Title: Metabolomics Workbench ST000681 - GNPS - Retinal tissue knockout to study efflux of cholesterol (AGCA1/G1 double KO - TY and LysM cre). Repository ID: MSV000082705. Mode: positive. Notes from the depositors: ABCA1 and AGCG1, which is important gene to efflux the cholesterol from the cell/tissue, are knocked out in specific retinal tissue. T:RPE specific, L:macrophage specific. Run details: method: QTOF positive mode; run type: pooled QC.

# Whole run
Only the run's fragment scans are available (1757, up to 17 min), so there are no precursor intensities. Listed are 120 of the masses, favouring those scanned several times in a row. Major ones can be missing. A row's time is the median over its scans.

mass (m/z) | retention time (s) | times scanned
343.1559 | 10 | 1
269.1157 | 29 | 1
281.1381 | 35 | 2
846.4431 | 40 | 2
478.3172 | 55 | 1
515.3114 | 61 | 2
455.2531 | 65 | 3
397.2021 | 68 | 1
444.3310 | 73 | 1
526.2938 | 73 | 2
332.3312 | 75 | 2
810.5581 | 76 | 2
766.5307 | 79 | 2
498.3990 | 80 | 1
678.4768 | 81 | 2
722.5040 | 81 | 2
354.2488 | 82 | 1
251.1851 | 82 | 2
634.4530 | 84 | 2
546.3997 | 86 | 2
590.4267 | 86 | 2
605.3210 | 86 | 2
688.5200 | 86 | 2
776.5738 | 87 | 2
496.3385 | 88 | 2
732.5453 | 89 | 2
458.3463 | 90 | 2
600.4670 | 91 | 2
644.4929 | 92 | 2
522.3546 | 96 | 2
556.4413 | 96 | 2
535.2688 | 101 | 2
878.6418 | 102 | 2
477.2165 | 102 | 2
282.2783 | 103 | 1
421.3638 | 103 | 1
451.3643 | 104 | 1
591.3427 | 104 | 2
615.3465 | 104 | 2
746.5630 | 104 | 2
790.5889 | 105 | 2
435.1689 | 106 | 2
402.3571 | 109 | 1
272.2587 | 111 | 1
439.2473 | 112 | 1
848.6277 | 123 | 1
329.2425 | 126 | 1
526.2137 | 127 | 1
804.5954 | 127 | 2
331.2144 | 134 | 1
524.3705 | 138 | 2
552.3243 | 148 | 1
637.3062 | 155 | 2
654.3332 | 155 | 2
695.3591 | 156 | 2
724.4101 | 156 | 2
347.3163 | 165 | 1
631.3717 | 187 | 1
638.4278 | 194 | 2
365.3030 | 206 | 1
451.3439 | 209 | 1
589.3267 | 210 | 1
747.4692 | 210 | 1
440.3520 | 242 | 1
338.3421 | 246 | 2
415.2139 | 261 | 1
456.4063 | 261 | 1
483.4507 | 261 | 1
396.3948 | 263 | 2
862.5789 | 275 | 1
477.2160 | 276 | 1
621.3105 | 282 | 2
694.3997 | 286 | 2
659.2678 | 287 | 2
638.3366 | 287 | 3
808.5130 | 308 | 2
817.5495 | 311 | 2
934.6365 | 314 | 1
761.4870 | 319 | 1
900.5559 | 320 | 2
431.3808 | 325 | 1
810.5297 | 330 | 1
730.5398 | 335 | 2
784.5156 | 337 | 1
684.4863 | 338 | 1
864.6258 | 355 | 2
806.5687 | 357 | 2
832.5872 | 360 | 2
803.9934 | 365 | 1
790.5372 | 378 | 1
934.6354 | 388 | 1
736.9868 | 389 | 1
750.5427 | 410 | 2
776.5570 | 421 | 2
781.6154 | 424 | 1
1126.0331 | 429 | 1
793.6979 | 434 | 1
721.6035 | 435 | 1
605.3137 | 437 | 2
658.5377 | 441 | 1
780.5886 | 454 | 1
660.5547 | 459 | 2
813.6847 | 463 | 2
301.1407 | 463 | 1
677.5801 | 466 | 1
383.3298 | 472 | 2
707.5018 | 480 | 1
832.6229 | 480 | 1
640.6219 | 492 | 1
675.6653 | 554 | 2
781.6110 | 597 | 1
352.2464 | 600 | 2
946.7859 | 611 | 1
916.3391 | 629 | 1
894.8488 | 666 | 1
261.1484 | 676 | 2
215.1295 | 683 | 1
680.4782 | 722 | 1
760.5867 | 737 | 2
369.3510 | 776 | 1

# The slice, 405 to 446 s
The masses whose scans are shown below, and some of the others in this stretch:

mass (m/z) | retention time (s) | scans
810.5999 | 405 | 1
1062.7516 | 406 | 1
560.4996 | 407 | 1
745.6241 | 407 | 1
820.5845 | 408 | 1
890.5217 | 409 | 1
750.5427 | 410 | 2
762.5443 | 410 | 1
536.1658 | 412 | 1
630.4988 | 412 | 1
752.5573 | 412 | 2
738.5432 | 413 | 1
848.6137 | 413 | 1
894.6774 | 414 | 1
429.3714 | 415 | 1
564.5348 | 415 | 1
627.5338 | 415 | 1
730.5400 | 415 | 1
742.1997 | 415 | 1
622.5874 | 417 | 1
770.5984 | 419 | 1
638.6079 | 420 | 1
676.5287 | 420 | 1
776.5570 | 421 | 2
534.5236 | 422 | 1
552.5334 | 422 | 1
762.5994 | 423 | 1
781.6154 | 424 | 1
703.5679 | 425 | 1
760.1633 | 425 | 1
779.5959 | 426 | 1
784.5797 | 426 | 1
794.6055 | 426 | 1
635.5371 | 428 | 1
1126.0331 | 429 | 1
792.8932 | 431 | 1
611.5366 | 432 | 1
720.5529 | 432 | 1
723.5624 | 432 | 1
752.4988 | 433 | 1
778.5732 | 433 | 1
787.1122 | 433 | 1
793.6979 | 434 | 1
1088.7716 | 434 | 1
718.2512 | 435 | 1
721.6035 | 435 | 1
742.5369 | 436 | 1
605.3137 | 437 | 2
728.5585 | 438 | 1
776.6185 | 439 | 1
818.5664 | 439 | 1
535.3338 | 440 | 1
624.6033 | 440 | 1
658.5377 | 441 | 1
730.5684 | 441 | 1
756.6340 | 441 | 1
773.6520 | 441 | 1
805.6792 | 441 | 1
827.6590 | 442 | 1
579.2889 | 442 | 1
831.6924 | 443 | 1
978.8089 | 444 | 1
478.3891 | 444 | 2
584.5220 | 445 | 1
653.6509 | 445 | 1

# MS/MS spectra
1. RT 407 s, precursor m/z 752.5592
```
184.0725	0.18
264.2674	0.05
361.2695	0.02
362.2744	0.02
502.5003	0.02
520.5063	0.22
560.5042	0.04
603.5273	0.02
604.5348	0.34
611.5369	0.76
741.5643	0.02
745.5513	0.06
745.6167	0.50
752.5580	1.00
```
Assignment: Ion formula probably C43H79NO7P+. (p = 0.78).
Peak formulas, by exact mass:
752.5580 precursor
611.5369 C41H71O3+
560.5042 C36H66NO3+
520.5063 C34H66NO2+
264.2674 C18H34N+
184.0725 C5H15NO4P+

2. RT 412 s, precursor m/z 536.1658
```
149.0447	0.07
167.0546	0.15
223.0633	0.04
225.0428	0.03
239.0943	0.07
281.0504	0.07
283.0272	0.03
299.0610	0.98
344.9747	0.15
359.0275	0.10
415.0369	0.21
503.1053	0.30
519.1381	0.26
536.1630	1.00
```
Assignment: Likely siloxane background ion. (p = 0.95)

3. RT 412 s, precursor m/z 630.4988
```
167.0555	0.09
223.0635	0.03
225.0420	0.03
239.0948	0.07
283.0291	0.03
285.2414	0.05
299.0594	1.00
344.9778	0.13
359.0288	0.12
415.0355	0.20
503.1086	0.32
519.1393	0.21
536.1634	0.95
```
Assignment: Likely siloxane background ion. (p = 0.95)

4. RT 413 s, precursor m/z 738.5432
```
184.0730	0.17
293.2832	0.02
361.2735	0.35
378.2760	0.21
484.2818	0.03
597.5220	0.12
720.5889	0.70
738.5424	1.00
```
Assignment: The ion is C42H77NO7P+. This scan alone may not settle the call. (p = 0.90).
Peak formulas, by exact mass:
738.5424 precursor
597.5220 C40H69O3+
484.2818 C25H43NO6P+
378.2760 C19H41NO4P+
361.2735 C23H37O3+
184.0730 C5H15NO4P+

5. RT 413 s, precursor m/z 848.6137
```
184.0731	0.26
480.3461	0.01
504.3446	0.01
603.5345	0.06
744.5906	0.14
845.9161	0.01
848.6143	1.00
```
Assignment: Ion formula probably C49H87NO8P+. This scan alone may not settle the call. (p = 0.63).
Peak formulas, by exact mass:
848.6143 precursor
603.5345 C39H71O4+
504.3446 C26H51NO6P+
184.0731 C5H15NO4P+

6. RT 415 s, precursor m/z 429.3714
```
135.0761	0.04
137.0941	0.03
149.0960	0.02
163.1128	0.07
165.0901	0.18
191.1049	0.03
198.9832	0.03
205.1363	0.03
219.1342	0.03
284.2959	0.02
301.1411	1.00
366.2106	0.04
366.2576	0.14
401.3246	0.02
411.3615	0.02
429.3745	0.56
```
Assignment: The ion is C29H49O2+. This scan alone may not settle the call. Some main peaks are unassigned, so the spectrum may be mixed.

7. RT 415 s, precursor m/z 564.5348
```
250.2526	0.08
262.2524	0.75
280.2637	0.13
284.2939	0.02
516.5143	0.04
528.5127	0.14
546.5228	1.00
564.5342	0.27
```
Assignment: A weak lead: Cer 36:2;O2, C36H69NO3, [M+H]+. (p = 0.58).
Peak formulas, by exact mass:
564.5342 precursor
546.5228 C36H68NO2+ (H2O lost)
528.5127 C36H66NO+ (2 H2O lost)
516.5143 C35H66NO+ (CH4O2 lost)
280.2637 C18H34NO+
262.2524 C18H32N+
250.2526 C17H32N+

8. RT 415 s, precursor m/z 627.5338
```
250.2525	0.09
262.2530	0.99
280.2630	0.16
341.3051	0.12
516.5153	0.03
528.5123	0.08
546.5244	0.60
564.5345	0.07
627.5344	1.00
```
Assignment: Ion formula probably C41H71O4+. This spectrum alone may not be enough to confirm it. Some main peaks are unassigned, so the spectrum may be mixed.

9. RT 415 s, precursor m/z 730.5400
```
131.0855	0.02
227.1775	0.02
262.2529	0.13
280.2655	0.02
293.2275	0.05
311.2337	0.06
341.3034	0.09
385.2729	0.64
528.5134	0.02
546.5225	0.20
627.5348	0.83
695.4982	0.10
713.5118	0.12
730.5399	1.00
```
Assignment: The ion is C47H72NO5+. (p = 0.93). Likely class: Glycerolipids. This scan alone may not settle the call.
Peak formulas, by exact mass:
730.5399 precursor
713.5118 C47H69O5+ (NH3 lost)
695.4982 C47H67O4+ (H2O + NH3 lost)
385.2729 C25H37O3+
341.3034 C21H41O3+
293.2275 C22H29+
262.2529 C18H32N+

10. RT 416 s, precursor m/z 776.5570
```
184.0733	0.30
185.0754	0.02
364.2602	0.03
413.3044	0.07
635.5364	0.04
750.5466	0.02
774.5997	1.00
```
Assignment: The ion is C45H79NO7P+. This scan alone may not settle the call. Some main peaks are unassigned, so the spectrum may be mixed.

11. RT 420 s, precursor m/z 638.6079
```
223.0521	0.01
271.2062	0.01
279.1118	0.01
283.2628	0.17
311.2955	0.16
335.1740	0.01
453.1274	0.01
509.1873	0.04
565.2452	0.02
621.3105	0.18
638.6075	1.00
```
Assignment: Ion formula probably C40H80NO4+. (p = 0.62).
Peak formulas, by exact mass:
638.6075 precursor
311.2955 C20H39O2+
283.2628 C18H35O2+

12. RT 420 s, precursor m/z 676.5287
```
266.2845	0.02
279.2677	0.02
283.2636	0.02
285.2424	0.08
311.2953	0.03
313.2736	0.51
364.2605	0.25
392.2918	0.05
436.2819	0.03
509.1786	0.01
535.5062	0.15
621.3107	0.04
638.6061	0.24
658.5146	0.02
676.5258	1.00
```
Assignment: A weak lead: PE O-32:1, C37H74NO7P, [M+H]+. (p = 0.60).
Peak formulas, by exact mass:
676.5258 precursor
658.5146 C37H73NO6P+ (H2O lost)
535.5062 C35H67O3+
436.2819 C21H43NO6P+
392.2918 C20H43NO4P+
364.2605 C18H39NO4P+
313.2736 C19H37O3+
311.2953 C20H39O2+
285.2424 C17H33O3+
283.2636 C18H35O2+
279.2677 C19H35O+

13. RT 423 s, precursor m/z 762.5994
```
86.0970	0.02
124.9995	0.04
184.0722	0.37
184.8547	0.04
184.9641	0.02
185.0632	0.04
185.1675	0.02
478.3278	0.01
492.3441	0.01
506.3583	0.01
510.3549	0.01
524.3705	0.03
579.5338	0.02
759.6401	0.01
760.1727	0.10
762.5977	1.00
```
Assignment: [M+H]+ of PC 34:0, C42H84NO8P (rule-based lipid annotation).
Peak formulas, by exact mass:
762.5977 precursor
579.5338 C37H71O4+
524.3705 C26H55NO7P+
184.0722 C5H15NO4P+
124.9995 C2H6O4P+
86.0970 C5H12N+

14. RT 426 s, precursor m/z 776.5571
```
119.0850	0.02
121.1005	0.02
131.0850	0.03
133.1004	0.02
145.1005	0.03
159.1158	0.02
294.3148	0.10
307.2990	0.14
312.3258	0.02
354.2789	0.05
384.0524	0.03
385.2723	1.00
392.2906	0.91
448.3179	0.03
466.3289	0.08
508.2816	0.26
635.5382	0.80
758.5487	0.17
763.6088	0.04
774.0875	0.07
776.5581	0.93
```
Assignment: A weak lead: PE O-40:7, C45H78NO7P, [M+H]+. (p = 0.50).
Peak formulas, by exact mass:
776.5581 precursor
758.5487 C45H77NO6P+ (H2O lost)
635.5382 C43H71O3+
508.2816 C27H43NO6P+
392.2906 C20H43NO4P+
354.2789 C24H36NO+
307.2990 C21H39O+
294.3148 C20H40N+

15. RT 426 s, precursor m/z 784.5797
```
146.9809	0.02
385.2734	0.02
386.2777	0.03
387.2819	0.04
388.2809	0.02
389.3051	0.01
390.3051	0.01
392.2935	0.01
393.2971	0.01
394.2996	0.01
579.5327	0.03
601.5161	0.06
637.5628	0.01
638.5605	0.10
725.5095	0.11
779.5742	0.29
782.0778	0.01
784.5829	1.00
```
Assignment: Elutes with scan 13, and together they fit one molecule, C42H84NO8P, as [M+H]+ there and [M+Na]+ here. So this ion is probably C42H84NNaO8P+.
Peak formulas, by exact mass:
784.5829 precursor
725.5095 C39H75NaO8P+ (C3H9N lost)
386.2777 C19H42NNaO3P+
146.9809 C2H5NaO4P+

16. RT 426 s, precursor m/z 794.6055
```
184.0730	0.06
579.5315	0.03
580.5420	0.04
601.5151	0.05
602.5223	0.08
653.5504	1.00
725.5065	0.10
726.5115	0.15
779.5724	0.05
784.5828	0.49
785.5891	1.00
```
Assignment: Ion formula probably C46H85NO7P+.

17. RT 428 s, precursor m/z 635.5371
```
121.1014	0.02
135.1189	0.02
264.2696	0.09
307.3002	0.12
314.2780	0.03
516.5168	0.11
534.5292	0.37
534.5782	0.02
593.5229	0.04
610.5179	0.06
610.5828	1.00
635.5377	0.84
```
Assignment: Likely inorganic or metal-containing ion. (p = 0.80)

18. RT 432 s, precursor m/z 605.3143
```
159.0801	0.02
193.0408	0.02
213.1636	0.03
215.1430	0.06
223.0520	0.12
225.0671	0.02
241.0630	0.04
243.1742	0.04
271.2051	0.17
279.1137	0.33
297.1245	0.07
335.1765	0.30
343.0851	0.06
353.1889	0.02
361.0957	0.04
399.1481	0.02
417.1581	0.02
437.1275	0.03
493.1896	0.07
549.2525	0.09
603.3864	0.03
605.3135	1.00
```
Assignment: Formula C33H50O6P2, ion [M+H]+. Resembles Bis (2,4-di-tert-butylphenyl) pentaerythritol diphosphite (CC(C)(C)c1ccc(OP2OCC3(CO2)COP(Oc2ccc(C(C)(C)C)cc2C(C)(C)C)OC3)c(C(C)(C)C)c1) but not peak for peak; possibly an isomer.
Peak formulas, by exact mass:
605.3135 precursor
279.1137 C15H20O3P+
271.2051 C19H27O+
243.1742 C17H23O+
223.0520 C11H12O3P+
215.1430 C15H19O+
213.1636 C16H21+
159.0801 C11H11O+

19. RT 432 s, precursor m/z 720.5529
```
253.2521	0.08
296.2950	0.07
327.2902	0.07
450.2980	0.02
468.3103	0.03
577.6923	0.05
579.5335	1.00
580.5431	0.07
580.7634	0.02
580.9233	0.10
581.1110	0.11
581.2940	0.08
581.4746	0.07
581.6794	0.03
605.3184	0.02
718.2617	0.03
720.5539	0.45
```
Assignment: phosphatidylethanolamine; PE 34:0; C39H78NO8P; [M+H]+.
Peak formulas, by exact mass:
720.5539 precursor
579.5335 C37H71O4+
327.2902 C20H39O3+
296.2950 C19H38NO+
253.2521 C17H33O+

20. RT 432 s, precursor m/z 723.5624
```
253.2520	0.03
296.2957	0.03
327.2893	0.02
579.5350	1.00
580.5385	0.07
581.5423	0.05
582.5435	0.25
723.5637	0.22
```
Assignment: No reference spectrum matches. Tentative formulas, best first: C38H80N2O8P+ 0.23. Losses from the precursor: C2H8NO4P to 582.5435.

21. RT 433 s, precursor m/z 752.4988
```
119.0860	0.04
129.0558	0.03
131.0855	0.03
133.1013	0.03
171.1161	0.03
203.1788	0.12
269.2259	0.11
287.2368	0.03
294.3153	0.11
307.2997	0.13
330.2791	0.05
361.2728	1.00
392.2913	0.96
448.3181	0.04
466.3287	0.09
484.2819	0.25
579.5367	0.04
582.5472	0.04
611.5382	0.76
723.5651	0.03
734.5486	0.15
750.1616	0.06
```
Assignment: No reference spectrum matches. Tentative formulas, best first: C38H76NO9P2+ 0.10.

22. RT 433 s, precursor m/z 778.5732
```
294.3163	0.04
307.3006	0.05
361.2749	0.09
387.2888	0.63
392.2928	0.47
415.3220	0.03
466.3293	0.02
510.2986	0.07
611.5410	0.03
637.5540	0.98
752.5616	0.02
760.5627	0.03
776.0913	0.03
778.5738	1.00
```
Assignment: A weak lead: PE O-40:6, C45H80NO7P, [M+H]+. (p = 0.55).
Peak formulas, by exact mass:
778.5738 precursor
637.5540 C43H73O3+
510.2986 C27H45NO6P+
387.2888 C25H39O3+
361.2749 C23H37O3+
307.3006 C21H39O+
294.3163 C20H40N+

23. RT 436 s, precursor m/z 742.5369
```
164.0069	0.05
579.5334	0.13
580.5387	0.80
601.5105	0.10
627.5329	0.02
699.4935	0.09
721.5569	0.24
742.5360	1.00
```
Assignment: Elutes with scan 19, and the two masses fit one molecule, C39H78NO8P, as [M+H]+ there and [M+Na]+ here. Likely the lipid PE 34:0 (C39H78NO8P, [M+Na]+). This ion alone may not settle the call. (p = 0.86).
Peak formulas, by exact mass:
742.5360 precursor
699.4935 C37H73NaO8P+ (C2H5N lost)

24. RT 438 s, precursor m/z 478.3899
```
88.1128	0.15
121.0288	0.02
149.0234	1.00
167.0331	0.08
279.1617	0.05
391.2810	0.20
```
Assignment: Ion formula probably C29H52NO4+. (p = 0.83).
Peak formulas, by exact mass:
167.0331 C8H7O4+
149.0234 C8H5O3+
88.1128 C5H14N+

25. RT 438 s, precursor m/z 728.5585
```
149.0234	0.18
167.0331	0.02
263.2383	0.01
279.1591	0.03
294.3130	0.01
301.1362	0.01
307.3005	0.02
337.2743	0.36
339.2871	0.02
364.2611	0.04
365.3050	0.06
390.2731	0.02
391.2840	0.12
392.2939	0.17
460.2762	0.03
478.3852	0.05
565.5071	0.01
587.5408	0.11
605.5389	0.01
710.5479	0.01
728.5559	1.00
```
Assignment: C41H79NO7P+; most likely C41H78NO7P as [M+H]+. No structure assigned. (p = 0.94).
Peak formulas, by exact mass:
728.5559 precursor
587.5408 C39H71O3+
391.2840 C24H39O4+
365.3050 C23H41O3+
339.2871 C21H39O3+
337.2743 C21H37O3+
307.3005 C21H39O+
279.1591 C16H23O4+
167.0331 C8H7O4+
149.0234 C8H5O3+

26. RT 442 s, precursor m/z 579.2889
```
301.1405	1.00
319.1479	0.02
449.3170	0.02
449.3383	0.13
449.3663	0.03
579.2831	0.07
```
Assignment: Ion formula probably C32H44NaO8+. This scan alone may not settle the call. (p = 0.69).
Peak formulas, by exact mass:
301.1405 C16H22NaO4+

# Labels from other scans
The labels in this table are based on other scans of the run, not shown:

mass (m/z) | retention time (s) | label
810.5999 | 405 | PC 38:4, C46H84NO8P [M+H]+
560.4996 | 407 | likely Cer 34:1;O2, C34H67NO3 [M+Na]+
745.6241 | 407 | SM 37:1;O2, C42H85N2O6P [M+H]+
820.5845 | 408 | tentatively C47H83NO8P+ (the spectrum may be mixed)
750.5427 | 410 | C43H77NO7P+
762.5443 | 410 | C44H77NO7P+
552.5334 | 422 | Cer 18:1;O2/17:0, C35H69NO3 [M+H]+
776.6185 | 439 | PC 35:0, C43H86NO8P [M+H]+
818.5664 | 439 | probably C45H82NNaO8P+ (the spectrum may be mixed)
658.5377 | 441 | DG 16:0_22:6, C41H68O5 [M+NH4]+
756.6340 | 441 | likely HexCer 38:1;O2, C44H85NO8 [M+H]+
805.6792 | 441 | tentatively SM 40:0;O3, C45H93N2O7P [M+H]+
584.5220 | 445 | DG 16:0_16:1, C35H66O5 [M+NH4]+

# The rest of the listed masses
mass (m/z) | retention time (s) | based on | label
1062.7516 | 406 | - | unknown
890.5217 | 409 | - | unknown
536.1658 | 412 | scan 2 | probably a siloxane background ion
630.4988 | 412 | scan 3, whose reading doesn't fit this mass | unknown
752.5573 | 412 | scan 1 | tentatively C43H79NO7P+
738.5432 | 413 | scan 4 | probably C42H77NO7P+
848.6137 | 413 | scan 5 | tentatively C49H87NO8P+
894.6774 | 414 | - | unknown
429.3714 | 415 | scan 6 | probably C29H49O2+ (the spectrum may be mixed)
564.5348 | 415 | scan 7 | tentatively Cer 36:2;O2, C36H69NO3 [M+H]+
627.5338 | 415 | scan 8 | tentatively C41H71O4+ (the spectrum may be mixed)
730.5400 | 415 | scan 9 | probably C47H72NO5+
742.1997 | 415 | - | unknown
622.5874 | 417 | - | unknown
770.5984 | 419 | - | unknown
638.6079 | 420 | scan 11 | tentatively C40H80NO4+
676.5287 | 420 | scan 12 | tentatively PE O-32:1, C37H74NO7P [M+H]+
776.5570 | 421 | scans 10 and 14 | tentatively PE O-40:7, C45H78NO7P [M+H]+
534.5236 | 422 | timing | probably [M+H-H2O]+ of the molecule that gives 552.5334 (Cer 18:1;O2/17:0)
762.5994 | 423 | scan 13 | PC 34:0, C42H84NO8P [M+H]+
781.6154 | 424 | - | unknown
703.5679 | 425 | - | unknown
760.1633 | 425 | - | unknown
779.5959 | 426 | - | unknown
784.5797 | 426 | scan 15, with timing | probably [M+Na]+ of the molecule that gives 762.5994 (PC 34:0)
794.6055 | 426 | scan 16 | tentatively C46H85NO7P+
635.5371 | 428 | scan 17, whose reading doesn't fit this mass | unknown
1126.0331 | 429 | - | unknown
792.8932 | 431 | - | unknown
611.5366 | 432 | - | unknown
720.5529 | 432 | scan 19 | PE 34:0, C39H78NO8P [M+H]+
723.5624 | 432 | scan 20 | unknown
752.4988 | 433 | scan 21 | unknown
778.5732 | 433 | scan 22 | tentatively PE O-40:6, C45H80NO7P [M+H]+
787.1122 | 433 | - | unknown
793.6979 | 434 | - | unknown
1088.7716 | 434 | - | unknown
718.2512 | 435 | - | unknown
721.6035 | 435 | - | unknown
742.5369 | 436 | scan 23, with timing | probably [M+Na]+ of the molecule that gives 720.5529 (PE 34:0)
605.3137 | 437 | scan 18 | tentatively Bis (2,4-di-tert-butylphenyl) pentaerythritol diphosphite or an isomer, C33H50O6P2 [M+H]+, usually a lab contaminant
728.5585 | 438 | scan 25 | probably C41H78NO7P [M+H]+
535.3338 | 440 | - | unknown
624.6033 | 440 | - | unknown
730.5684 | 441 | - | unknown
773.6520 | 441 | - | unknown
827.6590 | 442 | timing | probably [M+Na]+ of the molecule that gives 805.6792 (tentatively SM 40:0;O3)
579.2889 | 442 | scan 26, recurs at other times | tentatively C32H44NaO8+ (perhaps background, or a peak's tail)
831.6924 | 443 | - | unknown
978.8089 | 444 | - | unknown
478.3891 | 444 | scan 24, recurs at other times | tentatively C29H52NO4+ (perhaps background, or a peak's tail)
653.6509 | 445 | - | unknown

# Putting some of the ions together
- At 422 s, 2 masses probably come from one molecule, Cer 18:1;O2/17:0 (C35H69NO3): 552.5334 [M+H]+ and 534.5236 [M+H-H2O]+.
- At 423 s, 2 masses probably come from one molecule, PC 34:0 (C42H84NO8P): 762.5994 [M+H]+ and 784.5797 [M+Na]+.
- At 432 s, 2 masses probably come from one molecule, PE 34:0 (C39H78NO8P): 720.5529 [M+H]+ and 742.5369 [M+Na]+.
- At 441 s, 2 masses probably come from one molecule, tentatively SM 40:0;O3 (C45H93N2O7P): 805.6792 [M+H]+ and 827.6590 [M+Na]+.